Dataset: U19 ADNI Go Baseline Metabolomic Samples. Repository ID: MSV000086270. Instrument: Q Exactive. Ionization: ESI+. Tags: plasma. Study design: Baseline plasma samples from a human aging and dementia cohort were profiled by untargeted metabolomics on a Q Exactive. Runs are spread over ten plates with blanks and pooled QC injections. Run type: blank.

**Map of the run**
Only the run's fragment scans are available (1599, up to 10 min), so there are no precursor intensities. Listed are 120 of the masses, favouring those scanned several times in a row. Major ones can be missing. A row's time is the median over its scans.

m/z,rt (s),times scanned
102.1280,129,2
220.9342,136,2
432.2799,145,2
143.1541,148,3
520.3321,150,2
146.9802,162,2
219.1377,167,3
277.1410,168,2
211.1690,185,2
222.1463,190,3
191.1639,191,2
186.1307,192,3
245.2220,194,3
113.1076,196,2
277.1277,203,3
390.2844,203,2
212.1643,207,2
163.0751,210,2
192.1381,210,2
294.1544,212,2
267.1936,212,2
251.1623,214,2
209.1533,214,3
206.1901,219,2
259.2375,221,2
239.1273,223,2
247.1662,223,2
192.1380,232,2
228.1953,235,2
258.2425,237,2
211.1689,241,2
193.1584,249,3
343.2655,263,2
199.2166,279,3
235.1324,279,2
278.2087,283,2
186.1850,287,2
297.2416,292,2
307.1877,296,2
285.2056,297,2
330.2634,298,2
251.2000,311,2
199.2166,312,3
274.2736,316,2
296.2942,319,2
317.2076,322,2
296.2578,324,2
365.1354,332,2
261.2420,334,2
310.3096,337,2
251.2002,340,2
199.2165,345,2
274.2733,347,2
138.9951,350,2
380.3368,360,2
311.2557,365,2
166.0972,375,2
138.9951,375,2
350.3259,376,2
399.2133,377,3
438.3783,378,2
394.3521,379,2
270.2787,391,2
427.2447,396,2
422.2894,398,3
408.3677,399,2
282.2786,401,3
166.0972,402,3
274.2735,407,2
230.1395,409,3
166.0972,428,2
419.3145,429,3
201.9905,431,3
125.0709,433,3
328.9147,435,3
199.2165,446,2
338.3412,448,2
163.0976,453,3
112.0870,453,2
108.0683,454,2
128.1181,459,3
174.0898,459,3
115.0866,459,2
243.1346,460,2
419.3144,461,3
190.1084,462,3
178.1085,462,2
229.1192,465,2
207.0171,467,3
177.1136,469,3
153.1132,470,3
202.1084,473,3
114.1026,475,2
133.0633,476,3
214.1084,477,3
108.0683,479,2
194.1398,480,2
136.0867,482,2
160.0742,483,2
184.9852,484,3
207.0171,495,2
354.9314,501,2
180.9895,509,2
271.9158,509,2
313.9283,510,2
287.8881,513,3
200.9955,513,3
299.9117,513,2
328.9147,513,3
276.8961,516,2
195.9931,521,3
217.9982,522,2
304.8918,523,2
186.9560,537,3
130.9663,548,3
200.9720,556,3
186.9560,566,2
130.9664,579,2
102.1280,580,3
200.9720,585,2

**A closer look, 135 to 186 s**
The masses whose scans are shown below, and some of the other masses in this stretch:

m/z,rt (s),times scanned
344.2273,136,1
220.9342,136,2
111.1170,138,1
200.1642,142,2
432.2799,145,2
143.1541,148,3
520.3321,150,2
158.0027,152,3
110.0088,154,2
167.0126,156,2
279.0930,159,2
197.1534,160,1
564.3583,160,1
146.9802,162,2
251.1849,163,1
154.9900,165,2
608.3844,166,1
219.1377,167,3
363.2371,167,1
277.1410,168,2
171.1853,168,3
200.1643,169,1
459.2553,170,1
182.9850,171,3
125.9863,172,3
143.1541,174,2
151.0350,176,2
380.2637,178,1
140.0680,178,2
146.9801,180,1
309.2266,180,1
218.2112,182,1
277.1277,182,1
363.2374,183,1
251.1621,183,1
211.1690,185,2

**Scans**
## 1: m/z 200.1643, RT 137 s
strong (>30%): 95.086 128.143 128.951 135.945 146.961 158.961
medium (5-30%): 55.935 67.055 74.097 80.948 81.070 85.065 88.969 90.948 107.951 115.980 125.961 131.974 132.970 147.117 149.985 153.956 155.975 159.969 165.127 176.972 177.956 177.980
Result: Tentative composition C11H22NO2+. Much of the strong signal is not assigned to this ion.

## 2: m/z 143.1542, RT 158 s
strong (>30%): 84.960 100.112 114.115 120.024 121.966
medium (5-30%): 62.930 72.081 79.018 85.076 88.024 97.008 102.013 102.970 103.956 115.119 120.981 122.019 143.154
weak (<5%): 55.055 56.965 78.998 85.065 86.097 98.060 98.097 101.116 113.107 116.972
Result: Ion C8H19N2+, likely [M+H]+ of C8H18N2; structure open. Much of the strong signal is not assigned to this ion.

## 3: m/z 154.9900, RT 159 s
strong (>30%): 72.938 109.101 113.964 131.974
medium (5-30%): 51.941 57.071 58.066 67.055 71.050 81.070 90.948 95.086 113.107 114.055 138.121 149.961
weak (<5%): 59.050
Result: Reads as iron adduct ion (FeC4H7N2O+). (p = 0.94)

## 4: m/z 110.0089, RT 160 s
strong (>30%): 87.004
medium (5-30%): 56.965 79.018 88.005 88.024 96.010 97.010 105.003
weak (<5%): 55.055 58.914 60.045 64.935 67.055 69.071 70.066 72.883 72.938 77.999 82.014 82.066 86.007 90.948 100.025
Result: Reads as magnesium adduct ion (MgC3H4NO2+). (p = 0.94)

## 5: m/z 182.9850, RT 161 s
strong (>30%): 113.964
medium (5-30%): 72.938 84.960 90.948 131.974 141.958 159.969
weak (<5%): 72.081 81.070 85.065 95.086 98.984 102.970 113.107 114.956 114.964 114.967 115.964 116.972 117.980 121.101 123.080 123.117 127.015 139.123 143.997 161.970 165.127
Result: Reads as inorganic or metal-containing ion. (p = 0.80)

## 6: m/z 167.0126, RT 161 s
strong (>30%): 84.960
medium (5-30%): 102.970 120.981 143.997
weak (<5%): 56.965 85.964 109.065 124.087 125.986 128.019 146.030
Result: Reads as inorganic or metal-containing ion. (p = 0.80)

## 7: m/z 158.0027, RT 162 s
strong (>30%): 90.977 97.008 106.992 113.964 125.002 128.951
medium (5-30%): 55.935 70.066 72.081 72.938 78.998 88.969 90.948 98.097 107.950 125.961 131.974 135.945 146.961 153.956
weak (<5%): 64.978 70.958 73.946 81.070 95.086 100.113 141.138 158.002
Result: No formula scored well. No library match.

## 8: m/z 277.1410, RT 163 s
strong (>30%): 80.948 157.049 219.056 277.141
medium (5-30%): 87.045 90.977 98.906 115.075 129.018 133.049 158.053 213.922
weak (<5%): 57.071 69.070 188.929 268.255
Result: By mass alone: 115.075 C6H11O2+, 87.045 C4H7O2+. No formula scored well. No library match.

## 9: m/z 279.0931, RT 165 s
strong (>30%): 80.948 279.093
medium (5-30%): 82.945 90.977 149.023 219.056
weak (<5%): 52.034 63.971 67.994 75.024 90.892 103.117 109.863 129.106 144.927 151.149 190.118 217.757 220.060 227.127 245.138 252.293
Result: Composition C18H16OP+; not identified further. A better scan would help confirm this.

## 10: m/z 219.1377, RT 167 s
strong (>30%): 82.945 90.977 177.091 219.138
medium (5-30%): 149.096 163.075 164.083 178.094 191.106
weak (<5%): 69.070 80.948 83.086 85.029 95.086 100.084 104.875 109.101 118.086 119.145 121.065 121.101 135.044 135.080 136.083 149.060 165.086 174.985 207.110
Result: Ion C14H19O2+, likely [M+H]+ of C14H18O2; structure open. (p = 0.73).
Peaks: m/z 219.138 C14H19O2+ precursor; m/z 191.106 C12H15O2+ (C2H4 lost); m/z 177.091 C11H13O2+ (C3H6 lost); m/z 164.083 C10H12O2+•; m/z 163.075 C10H11O2+ (C4H8 lost); m/z 149.096 C10H13O+ (C4H6O lost); m/z 149.060 C9H9O2+ (C5H10 lost); m/z 135.080 C9H11O+ (C5H8O lost); m/z 85.029 C4H5O2+
Chance of each structure for C14H18O2 [M+H]+: 2,2,7,7-tetramethyl-3,6-dihydrofuro[3,2-g][1]benzofuran, CC1(C)Cc2ccc3c(c2O1)OC(C)(C)C3, p=37%; 2,2-dimethyl-7-(2-methylprop-2-enoxy)-3H-1-benzofuran, C=C(C)COc1cccc2c1OC(C)(C)C2, p=16%; 3,8-dimethyl-2,3,4,7,8,9-hexahydropyrano[2,3-g]chromene, CC1COc2cc3c(cc2C1)OCC(C)C3, p=6%; none of these, p=41%

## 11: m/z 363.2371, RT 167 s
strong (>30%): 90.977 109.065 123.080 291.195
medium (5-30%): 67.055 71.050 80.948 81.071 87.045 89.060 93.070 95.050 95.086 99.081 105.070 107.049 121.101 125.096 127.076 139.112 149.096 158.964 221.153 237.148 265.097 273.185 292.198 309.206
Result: Ion C18H35O7+, likely [M+H]+ of C18H34O7; structure open.

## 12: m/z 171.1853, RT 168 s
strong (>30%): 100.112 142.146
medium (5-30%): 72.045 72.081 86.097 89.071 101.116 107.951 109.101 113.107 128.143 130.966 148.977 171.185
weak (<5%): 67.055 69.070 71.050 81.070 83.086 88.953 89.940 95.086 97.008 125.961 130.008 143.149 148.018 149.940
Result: Ion C10H23N2+, likely [M+H]+ of C10H22N2; structure open. (p = 0.88).
Peaks: m/z 171.185 C10H23N2+ precursor; m/z 128.143 C8H18N+ (C2H5N lost); m/z 113.107 C6H13N2+ (C4H10 lost); m/z 100.112 C6H14N+ (C4H9N lost); m/z 86.097 C5H12N+ (C5H11N lost); m/z 72.081 C4H10N+ (C6H13N lost)
Chance of each structure for C10H22N2 [M+H]+: N,N,N',N'-tetraethylethene-1,2-diamine, CCN(C=CN(CC)CC)CC, p=17%; none of these, p=83%

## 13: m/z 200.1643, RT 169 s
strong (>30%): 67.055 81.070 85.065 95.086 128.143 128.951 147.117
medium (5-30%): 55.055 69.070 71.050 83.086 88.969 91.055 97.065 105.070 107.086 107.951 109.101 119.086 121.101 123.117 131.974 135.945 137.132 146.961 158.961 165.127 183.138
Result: Composition C11H22NO2+; not identified further. (p = 0.96).
Peaks: m/z 183.138 C11H19O2+ (NH3 lost); m/z 165.127 C11H17O+ (H2O + NH3 lost); m/z 147.117 C11H15+ (2 H2O + NH3 lost); m/z 137.132 C10H17+ (CH5NO2 lost); m/z 123.117 C9H15+ (C2H7NO2 lost); m/z 121.101 C9H13+; m/z 119.086 C9H11+; m/z 109.101 C8H13+ (C3H9NO2 lost); m/z 107.086 C8H11+; m/z 105.070 C8H9+; m/z 97.065 C6H9O+; m/z 95.086 C7H11+; m/z 91.055 C7H7+; m/z 85.065 C5H9O+; m/z 83.086 C6H11+; m/z 81.070 C6H9+; m/z 71.050 C4H7O+; m/z 69.070 C5H9+; m/z 67.055 C5H7+; m/z 55.055 C4H7+

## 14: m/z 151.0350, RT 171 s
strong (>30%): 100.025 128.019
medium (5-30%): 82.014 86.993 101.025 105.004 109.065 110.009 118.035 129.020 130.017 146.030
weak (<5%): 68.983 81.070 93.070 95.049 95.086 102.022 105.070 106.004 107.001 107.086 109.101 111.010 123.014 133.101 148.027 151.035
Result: Reads as magnesium adduct ion (MgC5H7N2O2+). (p = 0.79)

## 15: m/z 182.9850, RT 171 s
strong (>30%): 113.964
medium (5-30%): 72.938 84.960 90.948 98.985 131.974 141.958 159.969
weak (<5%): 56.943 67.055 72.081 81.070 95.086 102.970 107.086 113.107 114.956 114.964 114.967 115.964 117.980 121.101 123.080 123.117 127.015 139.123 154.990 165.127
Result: Reads as inorganic or metal-containing ion. (p = 0.80)

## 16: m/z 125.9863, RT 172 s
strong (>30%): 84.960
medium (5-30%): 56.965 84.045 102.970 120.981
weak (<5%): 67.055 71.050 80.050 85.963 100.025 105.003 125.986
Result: Reads as calcium adduct ion (CaC3H4NO2+). (p = 0.65)

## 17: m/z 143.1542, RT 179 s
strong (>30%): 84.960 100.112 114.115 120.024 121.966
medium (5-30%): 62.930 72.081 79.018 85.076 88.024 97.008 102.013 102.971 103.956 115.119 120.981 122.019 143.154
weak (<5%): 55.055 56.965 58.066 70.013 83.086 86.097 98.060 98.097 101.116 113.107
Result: Ion C8H19N2+, likely [M+H]+ of C8H18N2; structure open. Much of the strong signal is not assigned to this ion.

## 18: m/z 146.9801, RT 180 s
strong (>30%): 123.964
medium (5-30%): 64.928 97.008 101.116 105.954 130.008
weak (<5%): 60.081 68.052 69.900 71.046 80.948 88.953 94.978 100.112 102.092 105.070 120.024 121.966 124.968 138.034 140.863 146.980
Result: Reads as inorganic or metal-containing ion. (p = 0.80)

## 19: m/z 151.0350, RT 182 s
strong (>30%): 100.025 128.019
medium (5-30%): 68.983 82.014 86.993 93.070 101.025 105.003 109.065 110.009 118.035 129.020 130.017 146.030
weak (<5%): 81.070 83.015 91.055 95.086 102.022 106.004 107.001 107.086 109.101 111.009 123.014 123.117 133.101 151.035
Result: Reads as magnesium adduct ion (MgC5H7N2O2+). (p = 0.79)

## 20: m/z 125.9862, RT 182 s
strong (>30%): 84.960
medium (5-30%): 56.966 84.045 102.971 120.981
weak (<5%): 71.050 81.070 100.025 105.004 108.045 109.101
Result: Reads as calcium adduct ion (CaC3H4NO2+). (p = 0.65)

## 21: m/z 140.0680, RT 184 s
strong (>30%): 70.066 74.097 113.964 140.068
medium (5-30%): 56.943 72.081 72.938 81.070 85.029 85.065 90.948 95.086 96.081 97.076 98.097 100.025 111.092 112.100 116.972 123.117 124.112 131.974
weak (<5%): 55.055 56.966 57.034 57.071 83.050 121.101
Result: Tentative composition C5H11NNaO2+. The call may need more than this one scan. Much of the strong signal is not assigned to this ion.

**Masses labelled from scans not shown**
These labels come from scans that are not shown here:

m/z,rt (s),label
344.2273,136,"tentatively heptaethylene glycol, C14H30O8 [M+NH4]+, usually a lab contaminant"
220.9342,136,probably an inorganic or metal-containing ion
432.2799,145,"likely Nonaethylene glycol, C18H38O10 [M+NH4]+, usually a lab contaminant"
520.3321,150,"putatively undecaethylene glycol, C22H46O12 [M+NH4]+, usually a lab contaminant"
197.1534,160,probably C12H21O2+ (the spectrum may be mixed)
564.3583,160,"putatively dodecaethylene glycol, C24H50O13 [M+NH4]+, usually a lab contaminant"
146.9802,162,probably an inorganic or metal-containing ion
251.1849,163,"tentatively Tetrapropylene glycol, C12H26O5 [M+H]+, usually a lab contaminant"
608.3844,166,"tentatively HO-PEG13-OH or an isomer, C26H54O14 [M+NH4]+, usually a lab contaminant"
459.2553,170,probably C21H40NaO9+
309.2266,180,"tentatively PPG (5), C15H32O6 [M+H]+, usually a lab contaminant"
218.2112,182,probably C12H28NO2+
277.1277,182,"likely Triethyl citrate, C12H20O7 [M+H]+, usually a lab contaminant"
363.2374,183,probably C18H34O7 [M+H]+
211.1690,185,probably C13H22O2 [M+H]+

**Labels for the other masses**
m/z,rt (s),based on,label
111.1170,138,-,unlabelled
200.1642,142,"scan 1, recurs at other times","tentatively C11H22NO2+ (the spectrum may be mixed) (perhaps background, or a peak's tail)"
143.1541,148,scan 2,probably C8H18N2 [M+H]+ (the spectrum may be mixed)
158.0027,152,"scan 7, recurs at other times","unlabelled (perhaps background, or a peak's tail)"
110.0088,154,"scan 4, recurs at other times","probably a magnesium adduct ion (perhaps background, or a peak's tail)"
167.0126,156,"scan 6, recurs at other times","probably an inorganic or metal-containing ion (perhaps background, or a peak's tail)"
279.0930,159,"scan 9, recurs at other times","probably C18H16OP+ (perhaps background, or a peak's tail)"
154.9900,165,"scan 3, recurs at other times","probably an iron adduct ion (perhaps background, or a peak's tail)"
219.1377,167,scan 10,probably C14H18O2 [M+H]+
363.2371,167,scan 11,probably C18H34O7 [M+H]+
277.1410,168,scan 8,unlabelled
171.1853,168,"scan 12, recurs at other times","probably C10H22N2 [M+H]+ (perhaps background, or a peak's tail)"
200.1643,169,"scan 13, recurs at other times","C11H22NO2+ (perhaps background, or a peak's tail)"
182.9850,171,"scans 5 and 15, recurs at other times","probably an inorganic or metal-containing ion (perhaps background, or a peak's tail)"
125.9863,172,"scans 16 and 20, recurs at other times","probably a calcium adduct ion (perhaps background, or a peak's tail)"
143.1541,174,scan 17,probably C8H18N2 [M+H]+ (the spectrum may be mixed)
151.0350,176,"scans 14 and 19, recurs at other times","probably a magnesium adduct ion (perhaps background, or a peak's tail)"
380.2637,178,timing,probably [M+NH4]+ of the molecule that gives 363.2374 (C18H34O7)
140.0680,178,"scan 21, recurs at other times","tentatively C5H11NNaO2+ (the spectrum may be mixed) (perhaps background, or a peak's tail)"
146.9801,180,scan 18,probably an inorganic or metal-containing ion
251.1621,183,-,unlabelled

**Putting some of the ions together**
- At 183 s, 2 masses probably come from one molecule, C18H34O7: 363.2374 [M+H]+ and 380.2637 [M+NH4]+.